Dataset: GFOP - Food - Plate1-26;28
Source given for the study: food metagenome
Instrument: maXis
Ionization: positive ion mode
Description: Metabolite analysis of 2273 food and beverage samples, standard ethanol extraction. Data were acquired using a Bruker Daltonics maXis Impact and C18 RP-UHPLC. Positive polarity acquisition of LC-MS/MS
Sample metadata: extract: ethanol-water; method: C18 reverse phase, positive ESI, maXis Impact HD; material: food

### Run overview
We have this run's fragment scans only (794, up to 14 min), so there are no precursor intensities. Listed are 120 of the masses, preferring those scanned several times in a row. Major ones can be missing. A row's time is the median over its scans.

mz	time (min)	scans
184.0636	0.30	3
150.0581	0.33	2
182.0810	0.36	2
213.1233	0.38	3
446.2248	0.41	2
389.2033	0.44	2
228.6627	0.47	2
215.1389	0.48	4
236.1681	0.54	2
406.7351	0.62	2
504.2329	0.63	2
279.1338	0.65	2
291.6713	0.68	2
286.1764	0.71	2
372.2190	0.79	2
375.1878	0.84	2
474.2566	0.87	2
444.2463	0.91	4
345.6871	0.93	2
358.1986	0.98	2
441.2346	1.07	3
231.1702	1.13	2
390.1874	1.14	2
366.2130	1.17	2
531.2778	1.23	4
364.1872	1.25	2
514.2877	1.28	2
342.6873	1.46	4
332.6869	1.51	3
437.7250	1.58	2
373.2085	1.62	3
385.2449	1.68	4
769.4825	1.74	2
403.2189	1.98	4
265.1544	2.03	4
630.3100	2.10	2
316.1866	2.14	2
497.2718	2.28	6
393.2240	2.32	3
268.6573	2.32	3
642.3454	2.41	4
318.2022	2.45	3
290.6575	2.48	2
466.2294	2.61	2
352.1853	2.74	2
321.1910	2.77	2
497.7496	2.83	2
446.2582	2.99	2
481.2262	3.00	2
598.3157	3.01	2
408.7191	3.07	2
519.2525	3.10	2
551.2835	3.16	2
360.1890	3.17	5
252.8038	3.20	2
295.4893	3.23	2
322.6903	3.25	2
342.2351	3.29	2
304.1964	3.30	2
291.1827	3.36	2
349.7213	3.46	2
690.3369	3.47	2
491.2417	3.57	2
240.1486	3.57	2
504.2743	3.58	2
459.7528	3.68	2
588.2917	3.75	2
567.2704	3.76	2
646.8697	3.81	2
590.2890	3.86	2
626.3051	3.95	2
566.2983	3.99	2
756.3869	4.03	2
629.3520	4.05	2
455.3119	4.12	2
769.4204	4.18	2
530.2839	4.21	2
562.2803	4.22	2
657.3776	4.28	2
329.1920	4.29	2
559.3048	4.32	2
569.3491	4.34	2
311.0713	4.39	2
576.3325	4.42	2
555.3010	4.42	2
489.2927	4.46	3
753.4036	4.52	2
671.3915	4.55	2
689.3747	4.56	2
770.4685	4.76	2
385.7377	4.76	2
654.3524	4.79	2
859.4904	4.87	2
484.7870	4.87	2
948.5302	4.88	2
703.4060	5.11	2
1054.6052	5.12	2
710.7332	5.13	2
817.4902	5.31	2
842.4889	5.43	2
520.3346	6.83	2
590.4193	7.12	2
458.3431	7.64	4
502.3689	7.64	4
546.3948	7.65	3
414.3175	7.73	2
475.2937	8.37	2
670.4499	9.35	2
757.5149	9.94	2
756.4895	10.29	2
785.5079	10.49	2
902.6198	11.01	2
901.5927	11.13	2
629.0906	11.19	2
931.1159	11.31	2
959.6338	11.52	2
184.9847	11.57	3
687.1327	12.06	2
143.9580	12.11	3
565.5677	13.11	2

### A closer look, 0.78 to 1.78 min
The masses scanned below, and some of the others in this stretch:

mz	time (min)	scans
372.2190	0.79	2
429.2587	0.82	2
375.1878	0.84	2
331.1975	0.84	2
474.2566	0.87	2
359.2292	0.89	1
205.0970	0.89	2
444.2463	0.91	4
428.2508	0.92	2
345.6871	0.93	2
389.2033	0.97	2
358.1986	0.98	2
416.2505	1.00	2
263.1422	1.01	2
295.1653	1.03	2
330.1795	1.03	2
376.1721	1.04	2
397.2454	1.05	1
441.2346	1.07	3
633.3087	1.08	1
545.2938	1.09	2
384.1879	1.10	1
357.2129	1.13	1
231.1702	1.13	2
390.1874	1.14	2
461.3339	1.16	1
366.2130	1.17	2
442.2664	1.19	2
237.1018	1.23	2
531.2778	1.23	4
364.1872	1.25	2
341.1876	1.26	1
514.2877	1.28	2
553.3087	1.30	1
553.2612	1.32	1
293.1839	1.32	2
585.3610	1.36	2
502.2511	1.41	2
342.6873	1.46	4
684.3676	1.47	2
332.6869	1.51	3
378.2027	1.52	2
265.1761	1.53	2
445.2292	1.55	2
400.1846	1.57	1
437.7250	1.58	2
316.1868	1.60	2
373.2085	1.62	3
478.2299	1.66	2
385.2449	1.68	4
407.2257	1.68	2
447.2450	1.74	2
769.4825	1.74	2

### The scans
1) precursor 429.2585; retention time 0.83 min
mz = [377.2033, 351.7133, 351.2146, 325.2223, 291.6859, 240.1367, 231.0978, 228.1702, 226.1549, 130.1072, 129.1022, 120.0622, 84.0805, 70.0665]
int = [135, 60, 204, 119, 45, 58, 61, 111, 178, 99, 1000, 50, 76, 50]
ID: Low-mass fragments fit 129.1022 C6H13N2O+, 84.0805 C5H10N+.

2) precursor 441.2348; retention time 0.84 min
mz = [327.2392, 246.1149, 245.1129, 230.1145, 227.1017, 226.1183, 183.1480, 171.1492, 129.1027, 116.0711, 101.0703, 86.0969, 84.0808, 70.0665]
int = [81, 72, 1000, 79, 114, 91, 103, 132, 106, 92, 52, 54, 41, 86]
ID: Ion formula probably C20H33N4O7+. A better scan would help confirm this. (p = 0.56).
Annotated peaks: 84.0808: C5H10N+; 86.0969: C5H12N+; 101.0703: C4H9N2O+; 116.0711: C5H10NO2+; 129.1027: C6H13N2O+; 171.1492: C9H19N2O+; 183.1480: C10H19N2O+; 226.1183: C10H16N3O3+; 227.1017: C10H15N2O4+; 245.1129: C10H17N2O5+; 327.2392: C16H31N4O3+

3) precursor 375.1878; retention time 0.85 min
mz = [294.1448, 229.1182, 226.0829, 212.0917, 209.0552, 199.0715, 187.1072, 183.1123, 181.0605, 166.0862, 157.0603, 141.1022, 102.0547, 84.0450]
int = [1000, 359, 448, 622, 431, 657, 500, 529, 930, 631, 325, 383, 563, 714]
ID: [M+H]+ of C15H26N4O7; a weak lead is Glu-Asn-Leu, CC(C)CC(NC(=O)C(CC(N)=O)NC(=O)C(N)CCC(=O)O)C(=O)O or something close to it. (p = 0.51).
Chance of each structure for C15H26N4O7 [M+H]+: Glu-Asn-Leu, CC(C)CC(NC(=O)C(CC(N)=O)NC(=O)C(N)CCC(=O)O)C(=O)O (0.21); Glu-Asn-Ile, CCC(C)C(NC(=O)C(CC(N)=O)NC(=O)C(N)CCC(=O)O)C(=O)O (0.07); none of these (0.72)
Annotated peaks: 84.0450: C4H6NO+; 102.0547: C4H8NO2+; 141.1022: C7H13N2O+; 157.0603: C6H9N2O3+; 166.0862: C9H12NO2+; 181.0605: C8H9N2O3+; 183.1123: C9H15N2O2+; 187.1072: C8H15N2O3+; 199.0715: C8H11N2O4+; 212.0917: C10H14NO4+; 229.1182: C10H17N2O4+; 294.1448: C14H20N3O4+

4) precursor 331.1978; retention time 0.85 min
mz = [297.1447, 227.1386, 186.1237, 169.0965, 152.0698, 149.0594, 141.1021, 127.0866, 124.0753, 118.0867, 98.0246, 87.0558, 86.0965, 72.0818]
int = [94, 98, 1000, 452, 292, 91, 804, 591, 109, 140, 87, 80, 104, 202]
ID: [M+H]+ of C14H26N4O5; a weak lead is Asn-Val-Val, CC(C)C(NC(=O)C(NC(=O)C(N)CC(N)=O)C(C)C)C(=O)O or something close to it. (p = 0.61).
Annotated peaks: 86.0965: C5H12N+; 87.0558: C3H7N2O+; 118.0867: C5H12NO2+; 124.0753: C7H10NO+; 127.0866: C6H11N2O+; 141.1021: C7H13N2O+; 149.0594: C9H9O2+; 152.0698: C8H10NO2+; 169.0965: C8H13N2O2+; 186.1237: C8H16N3O2+; 227.1386: C11H19N2O3+

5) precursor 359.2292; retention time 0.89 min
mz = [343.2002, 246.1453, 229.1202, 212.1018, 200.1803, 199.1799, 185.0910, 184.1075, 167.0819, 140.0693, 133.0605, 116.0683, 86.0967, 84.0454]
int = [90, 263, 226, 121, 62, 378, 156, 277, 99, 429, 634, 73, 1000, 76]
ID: Ion formula probably C16H31N4O5+. (p = 0.58).
Chance of each structure for C16H30N4O5 [M+H]+: Ile-Leu-Asn, CCC(C)C(N)C(=O)NC(CC(C)C)C(=O)NC(CC(N)=O)C(=O)O (0.14); Ile-Ile-Asn, CCC(C)C(N)C(=O)NC(C(=O)NC(CC(N)=O)C(=O)O)C(C)CC (0.06); Leu-Asn-Ile, CCC(C)C(NC(=O)C(CC(N)=O)NC(=O)C(N)CC(C)C)C(=O)O (0.03); Leu-Leu-Asn, CC(C)CC(N)C(=O)NC(CC(C)C)C(=O)NC(CC(N)=O)C(=O)O (0.03); none of these (0.74)
Annotated peaks: 86.0967: C5H12N+; 133.0605: C4H9N2O3+; 140.0693: C5H8N4O+•; 167.0819: C8H11N2O2+; 184.1075: C8H14N3O2+; 185.0910: C8H13N2O3+; 199.1799: C11H23N2O+; 212.1018: C9H14N3O3+; 229.1202: C13H15N3O+•; 246.1453: C10H20N3O4+

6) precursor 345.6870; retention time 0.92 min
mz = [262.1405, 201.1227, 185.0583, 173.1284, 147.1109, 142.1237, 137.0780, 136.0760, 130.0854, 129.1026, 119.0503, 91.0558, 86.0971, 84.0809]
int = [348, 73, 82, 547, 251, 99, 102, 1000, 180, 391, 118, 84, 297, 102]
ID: Low-mass fragments fit 136.0760 C8H10NO+, 129.1026 C6H13N2O+, 84.0809 C5H10N+.

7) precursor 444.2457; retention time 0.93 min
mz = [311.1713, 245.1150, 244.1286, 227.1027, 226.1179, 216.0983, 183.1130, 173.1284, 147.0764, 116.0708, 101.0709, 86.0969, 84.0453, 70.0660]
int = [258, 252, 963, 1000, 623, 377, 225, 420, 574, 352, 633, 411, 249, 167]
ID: C19H34N5O7+; most likely C19H33N5O7 as [M+H]+. No structure assigned. A better scan would help confirm this. (p = 0.82).
Annotated peaks: 86.0969: C5H12N+; 101.0709: C4H9N2O+; 116.0708: C5H10NO2+; 147.0764: C5H11N2O3+; 173.1284: C8H17N2O2+; 183.1130: C9H15N2O2+; 216.0983: C8H14N3O4+; 226.1179: C10H16N3O3+; 227.1027: C10H15N2O4+; 244.1286: C10H18N3O4+; 311.1713: C14H23N4O4+

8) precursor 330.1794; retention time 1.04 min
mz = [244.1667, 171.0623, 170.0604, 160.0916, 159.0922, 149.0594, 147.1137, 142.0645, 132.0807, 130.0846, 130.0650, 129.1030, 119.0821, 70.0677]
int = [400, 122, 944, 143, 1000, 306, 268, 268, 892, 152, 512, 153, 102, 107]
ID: Low-mass fragments fit 142.0645 C10H8N+, 132.0807 C9H10N+, 130.0650 C9H8N+.

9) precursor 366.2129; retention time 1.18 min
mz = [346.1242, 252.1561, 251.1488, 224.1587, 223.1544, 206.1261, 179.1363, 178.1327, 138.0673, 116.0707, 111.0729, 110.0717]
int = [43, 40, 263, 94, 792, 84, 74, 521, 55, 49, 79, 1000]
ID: C17H28N5O4+; most likely C17H27N5O4 as [M+H]+. No structure assigned. (p = 1.00). Likely class: Carboxylic acids and derivatives.
Chance of each structure for C17H27N5O4 [M+H]+: CC(C)CC(NC(=O)C(N)Cc1cnc[nH]1)C(=O)N1CCCC1C(=O)O (0.44); CCC(C)C(NC(=O)C(N)Cc1cnc[nH]1)C(=O)N1CCCC1C(=O)O (0.16); none of these (0.40)
Annotated peaks: 110.0717: C5H8N3+; 116.0707: C5H10NO2+; 178.1327: C10H16N3+; 223.1544: C11H19N4O+

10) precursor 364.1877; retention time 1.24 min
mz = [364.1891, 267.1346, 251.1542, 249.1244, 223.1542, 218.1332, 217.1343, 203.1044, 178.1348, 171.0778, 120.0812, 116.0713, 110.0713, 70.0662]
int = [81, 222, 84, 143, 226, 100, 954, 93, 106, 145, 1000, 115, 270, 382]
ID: [M+H]+ of C18H25N3O5; a weak lead is Pro-Phe-Thr, CC(O)C(NC(=O)C(Cc1ccccc1)NC(=O)C1CCCN1)C(=O)O or something close to it.

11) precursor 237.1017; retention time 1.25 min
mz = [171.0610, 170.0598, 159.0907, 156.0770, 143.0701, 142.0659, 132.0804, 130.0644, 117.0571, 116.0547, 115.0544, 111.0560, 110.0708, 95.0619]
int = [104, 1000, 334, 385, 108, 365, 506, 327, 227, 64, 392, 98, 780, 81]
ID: Low-mass fragments fit 130.0644 C9H8N+, 115.0544 C9H7+.

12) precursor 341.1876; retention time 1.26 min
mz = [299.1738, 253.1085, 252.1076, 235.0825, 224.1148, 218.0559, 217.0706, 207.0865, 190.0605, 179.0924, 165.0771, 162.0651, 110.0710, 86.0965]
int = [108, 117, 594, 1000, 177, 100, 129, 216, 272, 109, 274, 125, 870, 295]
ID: Low-mass fragments fit 110.0710 C5H8N3+, 86.0965 C5H12N+.

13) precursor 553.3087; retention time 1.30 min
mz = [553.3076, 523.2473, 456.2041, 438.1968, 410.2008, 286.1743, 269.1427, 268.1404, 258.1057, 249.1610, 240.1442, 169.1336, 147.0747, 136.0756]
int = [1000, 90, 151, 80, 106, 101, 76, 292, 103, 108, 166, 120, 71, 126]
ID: Low-mass fragments fit 169.1336 C9H17N2O+, 136.0756 C8H10NO+.

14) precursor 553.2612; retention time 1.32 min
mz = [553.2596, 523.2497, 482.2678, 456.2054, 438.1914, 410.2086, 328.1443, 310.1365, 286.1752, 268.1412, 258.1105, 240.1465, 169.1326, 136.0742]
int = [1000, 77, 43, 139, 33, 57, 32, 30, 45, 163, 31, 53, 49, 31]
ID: Ion formula probably C24H37N6O9+. This ion alone may not settle the call. (p = 0.60).
Annotated peaks: 136.0742: C6H8N4+•; 169.1326: C9H17N2O+; 240.1465: C12H20N2O3+•; 258.1105: C13H14N4O2+•; 268.1412: C13H20N2O4+•; 286.1752: C13H24N3O4+; 328.1443: C21H18N3O+; 523.2497: C23H35N6O8+ (loss of CH2O); 553.2596: precursor

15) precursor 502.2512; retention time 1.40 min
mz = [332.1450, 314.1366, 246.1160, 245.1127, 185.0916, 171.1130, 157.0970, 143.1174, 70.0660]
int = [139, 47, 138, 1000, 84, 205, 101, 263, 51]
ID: C21H36N5O9+; most likely C21H35N5O9 as [M+H]+. No structure assigned. (p = 1.00).
Annotated peaks: 70.0660: C4H8N+; 143.1174: C7H15N2O+; 157.0970: C7H13N2O2+; 171.1130: C8H15N2O2+; 185.0916: C8H13N2O3+; 245.1127: C10H17N2O5+; 332.1450: C13H22N3O7+

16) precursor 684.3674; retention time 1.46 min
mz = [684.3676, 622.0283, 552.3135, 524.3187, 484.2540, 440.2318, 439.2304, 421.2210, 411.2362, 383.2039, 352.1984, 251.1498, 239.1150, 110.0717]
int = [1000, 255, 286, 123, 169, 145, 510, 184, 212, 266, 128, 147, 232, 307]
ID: C29H50N9O10+; most likely C29H49N9O10 as [M+H]+. No structure assigned. (p = 0.98). Likely class: Peptidomimetics.
Annotated peaks: 110.0717: C5H8N3+; 239.1150: C12H17NO4+•; 251.1498: C12H19N4O2+; 383.2039: C16H27N6O5+; 411.2362: C22H35O7+; 552.3135: C25H42N7O7+; 684.3676: precursor

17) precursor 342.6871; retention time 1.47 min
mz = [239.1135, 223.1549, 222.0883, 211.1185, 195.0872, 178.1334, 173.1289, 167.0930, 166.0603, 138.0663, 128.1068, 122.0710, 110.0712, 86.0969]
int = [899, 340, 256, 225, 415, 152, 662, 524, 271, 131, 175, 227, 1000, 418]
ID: Low-mass fragments fit 138.0663 C6H8N3O+, 128.1068 C7H14NO+, 122.0710 C6H8N3+, 110.0712 C5H8N3+, 86.0969 C5H12N+.

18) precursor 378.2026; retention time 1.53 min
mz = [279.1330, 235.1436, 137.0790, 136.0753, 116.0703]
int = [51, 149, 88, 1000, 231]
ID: Likely Tyr-Val-Pro, CC(C)C(NC(=O)C(N)Cc1ccc(O)cc1)C(=O)N1CCCC1C(=O)O or a close isomer (C19H27N3O5, [M+H]+). (p = 0.79).
Annotated peaks: 116.0703: C5H10NO2+; 136.0753: C8H10NO+; 235.1436: C13H19N2O2+; 279.1330: C14H19N2O4+ (loss of C5H9NO)

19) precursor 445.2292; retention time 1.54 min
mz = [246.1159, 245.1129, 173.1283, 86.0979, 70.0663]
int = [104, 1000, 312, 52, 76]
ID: C19H33N4O8+; most likely C19H32N4O8 as [M+H]+. No structure assigned. (p = 1.00).
Annotated peaks: 173.1283: C8H17N2O2+; 245.1129: C10H17N2O5+

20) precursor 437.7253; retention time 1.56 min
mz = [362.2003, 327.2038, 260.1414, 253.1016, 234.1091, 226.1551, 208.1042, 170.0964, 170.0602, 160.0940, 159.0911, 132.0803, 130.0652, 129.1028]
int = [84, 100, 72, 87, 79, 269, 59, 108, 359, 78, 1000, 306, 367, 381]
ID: Low-mass fragments fit 170.0964 C12H12N+, 159.0911 C10H11N2+, 132.0803 C9H10N+, 130.0652 C9H8N+.

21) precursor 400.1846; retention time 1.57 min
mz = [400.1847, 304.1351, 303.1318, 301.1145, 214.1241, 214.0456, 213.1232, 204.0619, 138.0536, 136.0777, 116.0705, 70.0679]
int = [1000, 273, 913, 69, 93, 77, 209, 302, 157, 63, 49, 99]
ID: Appears at about the same time as scan 18, and together they fit one molecule, C19H27N3O5, as [M+H]+ there and [M+Na]+ here. [M+Na]+ of C19H27N3O5; a weak lead is Tyr-Val-Pro, CC(C)C(NC(=O)C(N)Cc1ccc(O)cc1)C(=O)N1CCCC1C(=O)O or something close to it. (p = 0.52).
Chance of each structure for C19H27N3O5 [M+Na]+: Tyr-Val-Pro, CC(C)C(NC(=O)C(N)Cc1ccc(O)cc1)C(=O)N1CCCC1C(=O)O (0.18); Val-Tyr-Pro, CC(C)C(N)C(=O)NC(Cc1ccc(O)cc1)C(=O)N1CCCC1C(=O)O (0.12); none of these (0.70)
Annotated peaks: 116.0705: C5H10NO2+; 213.1232: C10H17N2O3+; 214.0456: C7H8N3O5+; 301.1145: C14H18N2NaO4+ (loss of C5H9NO); 303.1318: C14H20N2NaO4+ (loss of C5H7NO); 400.1847: precursor

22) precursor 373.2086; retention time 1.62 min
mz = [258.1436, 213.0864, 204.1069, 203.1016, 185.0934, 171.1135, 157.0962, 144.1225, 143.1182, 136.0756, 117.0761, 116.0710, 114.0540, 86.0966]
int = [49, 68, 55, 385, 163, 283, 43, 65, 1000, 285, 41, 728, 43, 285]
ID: C16H29N4O6+; most likely C16H28N4O6 as [M+H]+. No structure assigned. (p = 1.00).
Annotated peaks: 86.0966: C5H12N+; 114.0540: C5H8NO2+; 116.0710: C5H10NO2+; 136.0756: C8H10NO+; 143.1182: C7H15N2O+; 157.0962: C7H13N2O2+; 171.1135: C8H15N2O2+; 203.1016: C8H15N2O4+; 213.0864: C9H13N2O4+; 258.1436: C11H20N3O4+

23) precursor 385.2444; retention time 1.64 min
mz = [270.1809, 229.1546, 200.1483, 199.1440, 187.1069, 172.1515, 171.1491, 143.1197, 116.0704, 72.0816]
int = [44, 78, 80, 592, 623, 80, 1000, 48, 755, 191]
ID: C18H33N4O5+; most likely C18H32N4O5 as [M+H]+. No structure assigned. (p = 0.99). Likely class: Polypeptides.
Chance of each structure for C18H32N4O5 [M+H]+: CC(NC(=O)C(NC(=O)C(N)C(C)C)C(C)C)C(=O)N1CCCC1C(=O)O (in silico) (0.22); none of these (0.78)
Annotated peaks: 72.0816: C4H10N+; 116.0704: C5H10NO2+; 171.1491: C9H19N2O+; 187.1069: C8H15N2O3+; 199.1440: C10H19N2O2+; 229.1546: C11H21N2O3+; 270.1809: C13H24N3O3+

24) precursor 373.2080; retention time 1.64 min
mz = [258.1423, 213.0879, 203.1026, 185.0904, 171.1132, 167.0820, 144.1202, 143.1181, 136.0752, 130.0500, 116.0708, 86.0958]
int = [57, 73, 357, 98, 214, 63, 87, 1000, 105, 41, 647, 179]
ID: C16H29N4O6+; most likely C16H28N4O6 as [M+H]+. No structure assigned. (p = 1.00).
Annotated peaks: 86.0958: C5H12N+; 116.0708: C5H10NO2+; 130.0500: C5H8NO3+; 136.0752: C8H10NO+; 143.1181: C7H15N2O+; 167.0820: C8H11N2O2+; 171.1132: C8H15N2O2+; 203.1026: C8H15N2O4+

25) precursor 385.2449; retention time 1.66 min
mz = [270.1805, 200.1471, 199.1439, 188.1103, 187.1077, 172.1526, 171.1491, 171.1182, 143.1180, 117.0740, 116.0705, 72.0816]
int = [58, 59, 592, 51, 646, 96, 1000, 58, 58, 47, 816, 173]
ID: C18H33N4O5+; most likely C18H32N4O5 as [M+H]+. No structure assigned. (p = 0.99).
Chance of each structure for C18H32N4O5 [M+H]+: CC(NC(=O)C(NC(=O)C(N)C(C)C)C(C)C)C(=O)N1CCCC1C(=O)O (in silico) (0.22); none of these (0.78)
Annotated peaks: 72.0816: C4H10N+; 116.0705: C5H10NO2+; 143.1180: C7H15N2O+; 171.1491: C9H19N2O+; 187.1077: C8H15N2O3+; 199.1439: C10H19N2O2+; 270.1805: C13H24N3O3+

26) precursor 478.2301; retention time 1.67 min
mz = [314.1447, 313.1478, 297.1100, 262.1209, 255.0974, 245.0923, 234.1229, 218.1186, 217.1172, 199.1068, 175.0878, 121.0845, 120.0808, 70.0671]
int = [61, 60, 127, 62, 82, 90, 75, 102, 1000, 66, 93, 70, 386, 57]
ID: C22H32N5O7+; most likely C22H31N5O7 as [M+H]+. No structure assigned. (p = 1.00).
Chance of each structure for C22H31N5O7 [M+H]+: CC(O)C(NC(=O)C1CCCN1C(=O)C(CC(N)=O)NC(=O)C(N)Cc1ccccc1)C(=O)O (in silico) (0.20); none of these (0.80)
Annotated peaks: 120.0808: C8H10N+; 199.1068: C9H15N2O3+; 217.1172: C9H17N2O4+; 234.1229: C12H16N3O2+; 245.0923: C13H13N2O3+; 255.0974: C11H15N2O5+; 297.1100: C16H15N3O3+•; 314.1447: C12H20N5O5+

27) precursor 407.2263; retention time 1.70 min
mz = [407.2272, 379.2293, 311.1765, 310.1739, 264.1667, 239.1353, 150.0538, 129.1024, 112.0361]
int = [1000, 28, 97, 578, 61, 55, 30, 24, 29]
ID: Elutes with scan 23, and together they fit one molecule, C18H32N4O5, as [M+H]+ there and [M+Na]+ here. So this ion is probably C18H32N4NaO5+.
Chance of each structure for C18H32N4O5 [M+Na]+: CC(NC(=O)C(NC(=O)C(N)C(C)C)C(C)C)C(=O)N1CCCC1C(=O)O (in silico) (0.17); none of these (0.83)
Annotated peaks: 112.0361: C3H7NNaO2+; 129.1024: C6H13N2O+; 150.0538: C8H8NO2+; 310.1739: C13H25N3NaO4+ (loss of C5H7NO); 407.2272: precursor

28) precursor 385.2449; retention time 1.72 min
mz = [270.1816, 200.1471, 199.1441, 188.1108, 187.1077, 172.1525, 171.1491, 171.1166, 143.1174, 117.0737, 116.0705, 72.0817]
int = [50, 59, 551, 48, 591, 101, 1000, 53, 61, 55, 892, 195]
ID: C18H33N4O5+; most likely C18H32N4O5 as [M+H]+. No structure assigned. (p = 0.99).
Chance of each structure for C18H32N4O5 [M+H]+: CC(NC(=O)C(NC(=O)C(N)C(C)C)C(C)C)C(=O)N1CCCC1C(=O)O (in silico) (0.22); none of these (0.78)
Annotated peaks: 116.0705: C5H10NO2+; 143.1174: C7H15N2O+; 171.1166: C13H15+; 171.1491: C9H19N2O+; 187.1077: C8H15N2O3+; 199.1441: C10H19N2O2+; 270.1816: C13H24N3O3+

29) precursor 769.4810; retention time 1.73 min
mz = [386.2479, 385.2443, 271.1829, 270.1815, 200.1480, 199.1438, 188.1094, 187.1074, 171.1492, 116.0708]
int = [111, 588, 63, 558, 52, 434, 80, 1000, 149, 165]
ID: Appears at about the same time as scan 23, and together they fit one molecule, C18H32N4O5, as [M+H]+ there and [2M+H]+ here. The ion is then C36H65N8O10+.
Annotated peaks: 116.0708: C5H10NO2+; 171.1492: C9H19N2O+; 187.1074: C8H15N2O3+; 199.1438: C10H19N2O2+; 270.1815: C13H24N3O3+

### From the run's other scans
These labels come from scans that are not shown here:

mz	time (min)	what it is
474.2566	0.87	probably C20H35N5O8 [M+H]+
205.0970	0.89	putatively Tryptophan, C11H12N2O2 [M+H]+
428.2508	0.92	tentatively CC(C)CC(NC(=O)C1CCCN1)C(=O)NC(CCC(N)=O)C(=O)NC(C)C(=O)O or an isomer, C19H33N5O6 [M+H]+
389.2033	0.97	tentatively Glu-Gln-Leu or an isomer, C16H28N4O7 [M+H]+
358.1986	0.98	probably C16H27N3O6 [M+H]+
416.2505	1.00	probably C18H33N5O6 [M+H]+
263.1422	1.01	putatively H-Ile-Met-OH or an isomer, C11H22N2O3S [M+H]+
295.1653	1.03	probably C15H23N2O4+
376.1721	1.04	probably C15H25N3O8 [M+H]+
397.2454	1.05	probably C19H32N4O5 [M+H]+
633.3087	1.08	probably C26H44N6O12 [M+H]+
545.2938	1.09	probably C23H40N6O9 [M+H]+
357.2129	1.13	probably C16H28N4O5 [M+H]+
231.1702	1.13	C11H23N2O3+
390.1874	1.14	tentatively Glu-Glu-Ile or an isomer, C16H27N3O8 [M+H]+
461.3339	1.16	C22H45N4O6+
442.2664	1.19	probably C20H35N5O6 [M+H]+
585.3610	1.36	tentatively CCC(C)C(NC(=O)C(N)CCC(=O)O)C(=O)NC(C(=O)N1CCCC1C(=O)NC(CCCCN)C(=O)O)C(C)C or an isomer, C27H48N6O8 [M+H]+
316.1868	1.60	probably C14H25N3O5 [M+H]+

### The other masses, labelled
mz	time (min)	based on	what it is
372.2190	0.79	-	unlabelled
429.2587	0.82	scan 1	unlabelled
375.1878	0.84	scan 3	tentatively Glu-Asn-Leu or an isomer, C15H26N4O7 [M+H]+
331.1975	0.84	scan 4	tentatively Asn-Val-Val or an isomer, C14H26N4O5 [M+H]+
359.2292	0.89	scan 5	tentatively C16H31N4O5+
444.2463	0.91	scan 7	probably C19H33N5O7 [M+H]+
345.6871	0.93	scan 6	unlabelled
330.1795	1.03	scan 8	unlabelled
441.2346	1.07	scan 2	tentatively C20H33N4O7+
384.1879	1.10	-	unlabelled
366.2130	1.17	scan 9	probably C17H27N5O4 [M+H]+
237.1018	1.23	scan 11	unlabelled
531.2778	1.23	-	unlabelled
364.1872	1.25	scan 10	tentatively Pro-Phe-Thr or an isomer, C18H25N3O5 [M+H]+
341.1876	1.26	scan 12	unlabelled
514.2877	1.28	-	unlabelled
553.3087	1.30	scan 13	unlabelled
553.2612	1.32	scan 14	tentatively C24H37N6O9+
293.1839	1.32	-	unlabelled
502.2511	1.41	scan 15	probably C21H35N5O9 [M+H]+
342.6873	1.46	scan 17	unlabelled
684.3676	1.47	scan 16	probably C29H49N9O10 [M+H]+
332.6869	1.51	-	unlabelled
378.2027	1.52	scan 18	likely Tyr-Val-Pro or an isomer, C19H27N3O5 [M+H]+
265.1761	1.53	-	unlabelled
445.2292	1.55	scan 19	probably C19H32N4O8 [M+H]+
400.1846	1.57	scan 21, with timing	probably [M+Na]+ of the molecule that gives 378.2027 (likely Tyr-Val-Pro or an isomer)
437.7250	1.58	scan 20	unlabelled
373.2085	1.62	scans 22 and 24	probably C16H28N4O6 [M+H]+
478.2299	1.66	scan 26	probably C22H31N5O7 [M+H]+
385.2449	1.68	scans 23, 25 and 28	probably C18H32N4O5 [M+H]+
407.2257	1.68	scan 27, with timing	probably [M+Na]+ of the molecule that gives 385.2449 (C18H32N4O5)
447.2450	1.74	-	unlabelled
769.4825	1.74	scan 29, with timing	probably [2M+H]+ of the molecule that gives 385.2449 (C18H32N4O5)

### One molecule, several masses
- At 1.52 min, 2 masses probably come from one molecule, likely Tyr-Val-Pro or an isomer (C19H27N3O5): 378.2027 [M+H]+ and 400.1846 [M+Na]+.
- At 1.68 min, 3 masses probably come from one molecule, C18H32N4O5: 385.2449 [M+H]+, 407.2257 [M+Na]+ and 769.4825 [2M+H]+.